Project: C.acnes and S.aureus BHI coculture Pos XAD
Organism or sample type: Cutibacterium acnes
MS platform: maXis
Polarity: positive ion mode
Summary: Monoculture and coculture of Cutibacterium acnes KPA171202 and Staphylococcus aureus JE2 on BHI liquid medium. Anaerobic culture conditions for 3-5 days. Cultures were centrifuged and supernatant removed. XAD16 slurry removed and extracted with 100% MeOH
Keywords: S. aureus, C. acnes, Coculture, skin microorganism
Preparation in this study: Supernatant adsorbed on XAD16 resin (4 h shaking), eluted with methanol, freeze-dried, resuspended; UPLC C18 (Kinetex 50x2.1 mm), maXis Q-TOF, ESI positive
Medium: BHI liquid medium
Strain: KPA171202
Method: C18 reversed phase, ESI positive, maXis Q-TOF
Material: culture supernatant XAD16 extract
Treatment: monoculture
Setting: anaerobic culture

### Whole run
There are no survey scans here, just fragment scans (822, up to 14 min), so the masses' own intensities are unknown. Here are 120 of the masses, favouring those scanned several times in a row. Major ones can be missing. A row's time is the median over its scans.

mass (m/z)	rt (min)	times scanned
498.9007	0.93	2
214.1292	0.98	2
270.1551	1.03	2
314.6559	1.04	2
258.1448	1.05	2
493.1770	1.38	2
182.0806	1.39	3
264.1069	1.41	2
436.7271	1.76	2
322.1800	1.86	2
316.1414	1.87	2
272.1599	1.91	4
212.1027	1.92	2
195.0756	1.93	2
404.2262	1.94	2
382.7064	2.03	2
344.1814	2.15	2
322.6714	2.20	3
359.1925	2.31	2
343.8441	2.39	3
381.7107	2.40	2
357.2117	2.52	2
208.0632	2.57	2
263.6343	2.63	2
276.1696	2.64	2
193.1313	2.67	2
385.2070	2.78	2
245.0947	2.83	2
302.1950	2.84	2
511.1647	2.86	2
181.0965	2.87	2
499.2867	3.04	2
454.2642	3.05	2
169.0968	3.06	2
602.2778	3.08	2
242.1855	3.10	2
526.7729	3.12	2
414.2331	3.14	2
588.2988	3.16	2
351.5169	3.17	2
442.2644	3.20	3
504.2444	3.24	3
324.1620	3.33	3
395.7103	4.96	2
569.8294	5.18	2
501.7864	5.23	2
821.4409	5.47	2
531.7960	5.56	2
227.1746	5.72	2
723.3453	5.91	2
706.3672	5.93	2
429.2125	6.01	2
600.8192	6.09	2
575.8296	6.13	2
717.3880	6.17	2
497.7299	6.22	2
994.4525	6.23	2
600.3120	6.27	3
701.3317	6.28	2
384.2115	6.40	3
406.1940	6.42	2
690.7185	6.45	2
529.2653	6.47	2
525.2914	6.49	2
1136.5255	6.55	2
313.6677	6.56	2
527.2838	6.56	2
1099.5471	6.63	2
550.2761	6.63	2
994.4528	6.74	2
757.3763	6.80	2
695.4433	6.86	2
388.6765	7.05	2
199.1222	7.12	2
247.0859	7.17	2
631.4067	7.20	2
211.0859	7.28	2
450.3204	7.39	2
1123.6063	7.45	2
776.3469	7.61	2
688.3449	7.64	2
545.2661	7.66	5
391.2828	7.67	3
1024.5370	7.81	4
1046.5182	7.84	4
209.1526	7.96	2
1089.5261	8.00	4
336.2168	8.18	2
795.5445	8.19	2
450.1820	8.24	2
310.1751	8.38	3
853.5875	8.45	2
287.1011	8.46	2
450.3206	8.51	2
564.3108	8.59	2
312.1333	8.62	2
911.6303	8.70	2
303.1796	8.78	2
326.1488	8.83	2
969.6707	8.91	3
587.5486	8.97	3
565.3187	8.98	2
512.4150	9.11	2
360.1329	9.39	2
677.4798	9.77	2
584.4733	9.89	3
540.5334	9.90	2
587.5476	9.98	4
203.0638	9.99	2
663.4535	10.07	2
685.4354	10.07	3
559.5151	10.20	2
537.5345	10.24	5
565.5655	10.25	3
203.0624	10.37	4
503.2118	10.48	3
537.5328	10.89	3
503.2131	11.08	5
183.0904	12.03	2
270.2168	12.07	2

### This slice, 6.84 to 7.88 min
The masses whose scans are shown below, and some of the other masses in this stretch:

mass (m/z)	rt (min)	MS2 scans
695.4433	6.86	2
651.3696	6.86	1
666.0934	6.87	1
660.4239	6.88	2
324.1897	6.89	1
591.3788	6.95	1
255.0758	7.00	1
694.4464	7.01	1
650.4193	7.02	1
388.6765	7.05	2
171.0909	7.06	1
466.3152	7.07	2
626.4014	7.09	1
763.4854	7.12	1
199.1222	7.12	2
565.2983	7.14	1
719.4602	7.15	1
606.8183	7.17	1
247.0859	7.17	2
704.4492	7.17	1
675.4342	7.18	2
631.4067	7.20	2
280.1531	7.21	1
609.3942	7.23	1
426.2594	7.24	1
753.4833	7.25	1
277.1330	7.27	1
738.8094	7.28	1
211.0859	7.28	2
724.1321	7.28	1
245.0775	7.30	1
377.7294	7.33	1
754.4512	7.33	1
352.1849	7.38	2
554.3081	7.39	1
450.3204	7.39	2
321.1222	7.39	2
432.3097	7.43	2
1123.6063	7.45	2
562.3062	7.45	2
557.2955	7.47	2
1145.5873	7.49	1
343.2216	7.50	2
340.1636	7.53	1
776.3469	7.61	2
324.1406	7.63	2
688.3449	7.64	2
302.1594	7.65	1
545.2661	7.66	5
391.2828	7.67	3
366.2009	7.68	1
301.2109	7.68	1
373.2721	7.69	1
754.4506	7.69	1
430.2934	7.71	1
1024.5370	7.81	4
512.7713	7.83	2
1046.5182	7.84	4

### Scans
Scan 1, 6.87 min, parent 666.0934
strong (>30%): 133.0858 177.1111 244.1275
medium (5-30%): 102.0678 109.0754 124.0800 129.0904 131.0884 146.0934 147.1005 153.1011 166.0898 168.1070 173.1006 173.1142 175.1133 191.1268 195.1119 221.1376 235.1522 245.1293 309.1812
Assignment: By mass alone: 133.0858 C6H13O3+, 129.0904 C7H13O2+, 109.0754 C6H9N2+. Commonly read as 133.0858 (polyethylene glycol unit), though other structures fit.

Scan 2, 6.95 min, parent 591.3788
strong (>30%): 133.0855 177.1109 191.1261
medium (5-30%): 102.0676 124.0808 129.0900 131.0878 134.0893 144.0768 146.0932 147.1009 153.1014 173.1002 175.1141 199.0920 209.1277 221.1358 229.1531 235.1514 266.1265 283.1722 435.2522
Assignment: By mass alone: 153.1014 C8H13N2O+, 147.1009 C7H15O3+, 144.0768 C5H10N3O2+, 133.0855 C6H13O3+. Commonly read as 133.0855 (polyethylene glycol unit), though other structures fit.

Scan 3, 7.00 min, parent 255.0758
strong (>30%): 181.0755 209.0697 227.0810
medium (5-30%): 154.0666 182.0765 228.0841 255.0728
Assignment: C14H11N2O3+; most likely C14H10N2O3 as [M+H]+. No structure assigned.
Chance of each structure for C14H10N2O3 [M+H]+:
9H-Pyrido(3,4-b)indole-3-carboxylic acid, 1-acetyl-, CC(=O)c1nc(C(=O)O)cc2c1[nH]c1ccccc12, p=0.15
O=C(O)c1cc2c([nH]c3ccccc32)c(C=CO)n1 (in silico), p=0.10
not listed, p=0.75
Assigned peaks:
181.0755 C12H9N2+ (loss of C2H2O3)
209.0697 C13H9N2O+ (loss of CH2O2)
227.0810 C13H11N2O2+ (loss of CO)
255.0728 C14H11N2O3+ precursor

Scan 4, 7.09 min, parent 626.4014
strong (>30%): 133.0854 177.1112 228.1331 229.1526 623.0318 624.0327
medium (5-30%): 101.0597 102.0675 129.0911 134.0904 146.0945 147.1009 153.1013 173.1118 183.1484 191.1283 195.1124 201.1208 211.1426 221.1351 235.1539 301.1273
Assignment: By mass alone: 147.1009 C7H15O3+, 133.0854 C6H13O3+, 129.0911 C7H13O2+, 101.0597 C5H9O2+. Commonly read as 133.0854 (polyethylene glycol unit), though other structures fit.

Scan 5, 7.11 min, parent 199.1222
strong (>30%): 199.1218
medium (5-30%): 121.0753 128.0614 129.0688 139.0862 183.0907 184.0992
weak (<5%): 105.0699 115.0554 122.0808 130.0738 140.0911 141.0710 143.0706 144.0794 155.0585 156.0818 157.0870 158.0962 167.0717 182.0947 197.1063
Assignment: C13H15N2+; most likely C13H14N2 as [M+H]+. No structure assigned.
Chance of each structure for C13H14N2 [M+H]+:
3-benzyl-2,5-dimethylpyrazine, Cc1cnc(C)c(Cc2ccccc2)n1, p=0.15
2-benzyl-3,5-dimethylpyrazine, Cc1cnc(Cc2ccccc2)c(C)n1, p=0.07
5-benzyl-2,3-dimethylpyrazine, Cc1ncc(Cc2ccccc2)nc1C, p=0.07
not listed, p=0.71
Assigned peaks:
105.0699 C8H9+ (loss of C5H6N2)
121.0753 C7H9N2+ (loss of C6H6)
128.0614 C10H8+•
129.0688 C10H9+ (loss of C3H6N2)
144.0794 C10H10N+ (loss of C3H5N)
158.0962 C11H12N+ (loss of C2H3N)
167.0717 C12H9N+•
183.0907 C12H11N2+ (loss of CH4)
184.0992 C12H12N2+•
199.1218 C13H15N2+ precursor

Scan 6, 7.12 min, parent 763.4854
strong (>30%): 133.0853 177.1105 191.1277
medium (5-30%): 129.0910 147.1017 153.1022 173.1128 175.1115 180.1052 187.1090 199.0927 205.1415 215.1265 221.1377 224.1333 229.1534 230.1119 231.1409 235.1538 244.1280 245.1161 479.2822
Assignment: By mass alone: 153.1022 C8H13N2O+, 147.1017 C7H15O3+, 133.0853 C6H13O3+, 129.0910 C7H13O2+. Commonly read as 133.0853 (polyethylene glycol unit), though other structures fit.

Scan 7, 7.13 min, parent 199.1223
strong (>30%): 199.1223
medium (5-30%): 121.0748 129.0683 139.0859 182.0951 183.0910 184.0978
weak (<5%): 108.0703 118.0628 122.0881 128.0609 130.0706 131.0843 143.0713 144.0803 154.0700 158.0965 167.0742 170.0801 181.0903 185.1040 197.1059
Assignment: Ion formula C13H15N2+; adduct and structure open. A better scan would help confirm this.

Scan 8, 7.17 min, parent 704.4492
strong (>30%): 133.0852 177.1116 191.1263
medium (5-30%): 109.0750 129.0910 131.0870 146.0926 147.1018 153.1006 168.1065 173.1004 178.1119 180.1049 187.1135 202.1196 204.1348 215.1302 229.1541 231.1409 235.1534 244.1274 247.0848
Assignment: By mass alone: 133.0852 C6H13O3+, 129.0910 C7H13O2+. Commonly read as 133.0852 (polyethylene glycol unit), though other structures fit.

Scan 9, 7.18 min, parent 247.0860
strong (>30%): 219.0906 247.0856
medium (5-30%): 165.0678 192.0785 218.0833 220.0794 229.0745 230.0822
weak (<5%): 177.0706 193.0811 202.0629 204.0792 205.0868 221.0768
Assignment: C16H11N2O+; most likely C16H10N2O as [M+H]+. No structure assigned. A better scan would help confirm this.
Assigned peaks:
218.0833 C15H10N2+•
219.0906 C15H11N2+ (loss of CO)
229.0745 C16H9N2+ (loss of H2O)
247.0856 C16H11N2O+ precursor

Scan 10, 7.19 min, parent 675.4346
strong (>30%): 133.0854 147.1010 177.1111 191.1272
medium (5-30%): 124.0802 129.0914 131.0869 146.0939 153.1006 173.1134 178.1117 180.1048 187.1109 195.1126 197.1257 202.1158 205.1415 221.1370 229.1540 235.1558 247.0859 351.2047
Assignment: By mass alone: 147.1010 C7H15O3+, 133.0854 C6H13O3+. Commonly read as 133.0854 (polyethylene glycol unit), though other structures fit.

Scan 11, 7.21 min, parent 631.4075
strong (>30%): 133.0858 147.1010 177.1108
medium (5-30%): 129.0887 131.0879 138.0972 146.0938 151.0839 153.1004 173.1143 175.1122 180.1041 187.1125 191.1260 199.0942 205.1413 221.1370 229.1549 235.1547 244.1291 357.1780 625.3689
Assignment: By mass alone: 147.1010 C7H15O3+, 133.0858 C6H13O3+. Commonly read as 133.0858 (polyethylene glycol unit), though other structures fit.

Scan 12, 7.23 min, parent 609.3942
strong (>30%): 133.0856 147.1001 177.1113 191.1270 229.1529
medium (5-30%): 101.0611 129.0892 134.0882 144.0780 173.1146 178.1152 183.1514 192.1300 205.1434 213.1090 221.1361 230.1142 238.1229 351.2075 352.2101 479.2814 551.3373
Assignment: By mass alone: 133.0856 C6H13O3+. Commonly read as 133.0856 (polyethylene glycol unit), though other structures fit.

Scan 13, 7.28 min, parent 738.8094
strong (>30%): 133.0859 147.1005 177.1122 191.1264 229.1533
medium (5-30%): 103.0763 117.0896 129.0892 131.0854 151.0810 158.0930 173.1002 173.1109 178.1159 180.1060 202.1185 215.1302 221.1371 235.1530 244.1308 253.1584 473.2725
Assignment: By mass alone: 133.0859 C6H13O3+, 131.0854 C10H11+. Commonly read as 133.0859 (polyethylene glycol unit), though other structures fit.

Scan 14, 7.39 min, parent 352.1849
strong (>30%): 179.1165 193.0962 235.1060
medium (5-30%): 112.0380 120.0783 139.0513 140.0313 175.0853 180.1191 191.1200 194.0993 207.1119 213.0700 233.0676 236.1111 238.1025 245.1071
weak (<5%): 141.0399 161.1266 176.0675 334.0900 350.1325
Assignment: Best ion formula, uncertain: C17H26N3O5+.
Assigned peaks:
175.0853 C10H11N2O+ (loss of C7H15NO4)
179.1165 C10H15N2O+ (loss of C7H11NO4)
193.0962 C10H13N2O2+ (loss of C7H13NO3)
207.1119 C11H15N2O2+ (loss of C6H11NO3)
235.1060 C12H15N2O3+ (loss of C5H11NO2)

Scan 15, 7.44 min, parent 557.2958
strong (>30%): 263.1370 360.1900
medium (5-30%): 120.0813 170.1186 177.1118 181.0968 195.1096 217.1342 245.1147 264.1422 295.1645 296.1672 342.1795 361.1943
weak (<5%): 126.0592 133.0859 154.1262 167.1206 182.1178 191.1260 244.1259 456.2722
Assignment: C29H41N4O7+; most likely C29H40N4O7 as [M+H]+. No structure assigned.

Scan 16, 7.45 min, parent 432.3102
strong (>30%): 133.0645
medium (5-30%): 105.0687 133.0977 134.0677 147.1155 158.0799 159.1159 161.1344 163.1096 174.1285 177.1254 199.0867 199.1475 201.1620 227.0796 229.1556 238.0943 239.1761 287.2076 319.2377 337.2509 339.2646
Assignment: Best ion formula, uncertain: C26H42NO4+.
Assigned peaks:
105.0687 C8H9+
133.0645 C9H9O+
147.1155 C11H15+
158.0799 C7H12NO3+
159.1159 C12H15+
199.1475 C15H19+
337.2509 C24H33O+

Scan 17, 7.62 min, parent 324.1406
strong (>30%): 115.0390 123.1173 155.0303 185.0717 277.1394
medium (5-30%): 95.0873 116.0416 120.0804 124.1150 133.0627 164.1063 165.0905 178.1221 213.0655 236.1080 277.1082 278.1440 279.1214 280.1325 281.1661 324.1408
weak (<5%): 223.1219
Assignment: C14H23NNaO6+; most likely C14H23NO6 as [M+Na]+. No structure assigned. Class: Fatty Acyls. A better scan would help confirm this.
Assigned peaks:
115.0390 C5H7O3+
120.0804 C8H10N+
123.1173 C9H15+
133.0627 C7H10NaO+ (loss of C7H13NO5)
155.0303 C5H8NaO4+ (loss of C9H15NO2)
164.1063 C10H14NO+ (loss of C4H9NaO5)
165.0905 C10H13O2+ (loss of C4H10NNaO4)
178.1221 C11H16NO+ (loss of C3H7NaO5)
324.1408 C14H23NNaO6+ precursor

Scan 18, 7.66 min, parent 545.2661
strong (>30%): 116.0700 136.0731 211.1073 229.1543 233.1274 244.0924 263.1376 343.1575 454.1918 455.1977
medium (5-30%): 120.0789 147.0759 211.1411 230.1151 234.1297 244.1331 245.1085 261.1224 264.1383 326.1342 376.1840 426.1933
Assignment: By mass alone: 147.0759 C5H11N2O3+, 116.0700 C5H10NO2+.

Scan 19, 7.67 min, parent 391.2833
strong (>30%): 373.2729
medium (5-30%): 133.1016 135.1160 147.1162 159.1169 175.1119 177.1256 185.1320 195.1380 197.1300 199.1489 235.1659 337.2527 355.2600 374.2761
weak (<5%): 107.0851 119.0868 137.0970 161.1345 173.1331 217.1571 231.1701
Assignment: [M+H]+ of C24H38O4; a weak lead is CC(CCC(=O)O)C1CCC2C3CC(=O)C4CC(O)CCC4(C)C3CCC12C or something close to it. Class: Steroids and steroid derivatives.
Chance of each structure for C24H38O4 [M+H]+:
CC(CCC(=O)O)C1CCC2C3CC(=O)C4CC(O)CCC4(C)C3CCC12C, p=0.27
3a,7k-chenodeoxy-cholic-acid, CC(CCC(=O)O)C1CCC2C3C(=O)CC4CC(O)CCC4(C)C3CCC12C, p=0.06
3beta-Hydroxy-11-oxo-5beta-cholan-24-oic Acid, CC(CCC(=O)O)C1CCC2C3CCC4CC(O)CCC4(C)C3C(=O)CC12C, p=0.04
not listed, p=0.63
Assigned peaks:
107.0851 C8H11+
133.1016 C10H13+
135.1160 C10H15+
147.1162 C11H15+
159.1169 C12H15+
175.1119 C12H15O+
185.1320 C14H17+
195.1380 C12H19O2+ (loss of C12H20O2)
217.1571 C15H21O+ (loss of C9H18O3)
337.2527 C24H33O+ (loss of 3 H2O)
373.2729 C24H37O3+ (loss of H2O)

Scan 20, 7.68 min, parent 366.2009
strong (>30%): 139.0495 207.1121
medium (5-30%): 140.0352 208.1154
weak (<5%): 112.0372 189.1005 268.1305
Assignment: C18H28N3O5+; most likely C18H27N3O5 as [M+H]+. No structure assigned. Class: Carboxylic acids and derivatives.
Assigned peaks:
139.0495 C6H7N2O2+
207.1121 C11H15N2O2+ (loss of C7H13NO3)

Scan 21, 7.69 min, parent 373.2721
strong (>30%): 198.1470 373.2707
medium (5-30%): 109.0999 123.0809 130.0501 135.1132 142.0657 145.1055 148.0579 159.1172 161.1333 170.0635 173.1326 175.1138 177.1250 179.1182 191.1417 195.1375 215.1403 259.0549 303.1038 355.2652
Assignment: Best ion formula, uncertain: C24H37O3+. Much of the strong signal is not assigned to this ion.

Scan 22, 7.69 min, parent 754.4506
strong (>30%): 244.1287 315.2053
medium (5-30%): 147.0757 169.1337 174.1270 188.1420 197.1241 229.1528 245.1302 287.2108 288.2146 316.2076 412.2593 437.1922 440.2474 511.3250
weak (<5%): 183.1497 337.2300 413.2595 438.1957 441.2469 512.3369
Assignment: By mass alone: 174.1270 C12H16N+, 147.0757 C5H11N2O3+.

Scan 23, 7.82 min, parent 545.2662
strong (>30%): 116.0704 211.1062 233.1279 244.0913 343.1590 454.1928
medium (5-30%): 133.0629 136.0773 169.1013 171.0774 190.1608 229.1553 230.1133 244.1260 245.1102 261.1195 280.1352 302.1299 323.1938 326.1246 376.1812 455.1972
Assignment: By mass alone: 169.1013 C13H13+, 116.0704 C5H10NO2+.

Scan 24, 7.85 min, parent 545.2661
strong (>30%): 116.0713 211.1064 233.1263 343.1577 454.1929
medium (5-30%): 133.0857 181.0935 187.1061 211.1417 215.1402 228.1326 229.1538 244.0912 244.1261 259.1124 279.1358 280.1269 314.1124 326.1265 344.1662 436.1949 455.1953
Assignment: By mass alone: 133.0857 C6H13O3+.

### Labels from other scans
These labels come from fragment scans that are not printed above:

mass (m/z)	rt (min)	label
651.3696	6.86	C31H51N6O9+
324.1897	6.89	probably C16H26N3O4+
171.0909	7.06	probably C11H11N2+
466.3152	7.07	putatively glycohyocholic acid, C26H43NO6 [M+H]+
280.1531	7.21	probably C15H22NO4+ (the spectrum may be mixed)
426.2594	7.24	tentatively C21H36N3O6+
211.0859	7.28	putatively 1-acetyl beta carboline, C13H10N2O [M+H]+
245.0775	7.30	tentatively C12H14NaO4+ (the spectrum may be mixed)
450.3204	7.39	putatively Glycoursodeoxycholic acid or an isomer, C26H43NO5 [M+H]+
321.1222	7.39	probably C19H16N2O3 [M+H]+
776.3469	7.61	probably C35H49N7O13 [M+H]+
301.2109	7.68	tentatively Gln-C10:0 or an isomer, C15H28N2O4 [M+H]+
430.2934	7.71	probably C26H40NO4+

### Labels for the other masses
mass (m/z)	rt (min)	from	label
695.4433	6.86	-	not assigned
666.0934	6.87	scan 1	not assigned
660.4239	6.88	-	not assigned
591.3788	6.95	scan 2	not assigned
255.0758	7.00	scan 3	probably C14H10N2O3 [M+H]+
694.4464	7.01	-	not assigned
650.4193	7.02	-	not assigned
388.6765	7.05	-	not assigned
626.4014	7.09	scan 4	not assigned
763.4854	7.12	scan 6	not assigned
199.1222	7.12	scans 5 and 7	probably C13H14N2 [M+H]+
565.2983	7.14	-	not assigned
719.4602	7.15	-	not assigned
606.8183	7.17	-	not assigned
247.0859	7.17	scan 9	probably C16H10N2O [M+H]+
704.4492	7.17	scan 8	not assigned
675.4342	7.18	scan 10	not assigned
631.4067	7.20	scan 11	not assigned
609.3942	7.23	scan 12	not assigned
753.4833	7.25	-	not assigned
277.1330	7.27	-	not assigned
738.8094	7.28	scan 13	not assigned
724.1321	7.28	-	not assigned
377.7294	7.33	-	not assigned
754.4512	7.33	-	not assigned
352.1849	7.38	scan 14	tentatively C17H26N3O5+
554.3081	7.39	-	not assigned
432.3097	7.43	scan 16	tentatively C26H42NO4+
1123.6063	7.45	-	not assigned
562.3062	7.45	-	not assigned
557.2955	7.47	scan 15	probably C29H40N4O7 [M+H]+
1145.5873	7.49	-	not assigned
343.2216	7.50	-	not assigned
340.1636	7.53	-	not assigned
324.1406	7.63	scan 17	probably C14H23NO6 [M+Na]+
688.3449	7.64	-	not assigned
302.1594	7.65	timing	probably [M+H]+ of the molecule that gives 324.1406 (C14H23NO6)
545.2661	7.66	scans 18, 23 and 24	not assigned
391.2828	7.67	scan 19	tentatively CC(CCC(=O)O)C1CCC2C3CC(=O)C4CC(O)CCC4(C)C3CCC12C or an isomer, C24H38O4 [M+H]+
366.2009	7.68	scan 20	probably C18H27N3O5 [M+H]+
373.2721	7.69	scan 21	tentatively C24H37O3+ (the spectrum may be mixed)
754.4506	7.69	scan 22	not assigned
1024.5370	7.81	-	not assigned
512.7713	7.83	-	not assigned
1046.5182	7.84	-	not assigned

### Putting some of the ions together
- At 7.63 min, 2 masses probably come from one molecule, C14H23NO6: 324.1406 [M+Na]+ and 302.1594 [M+H]+.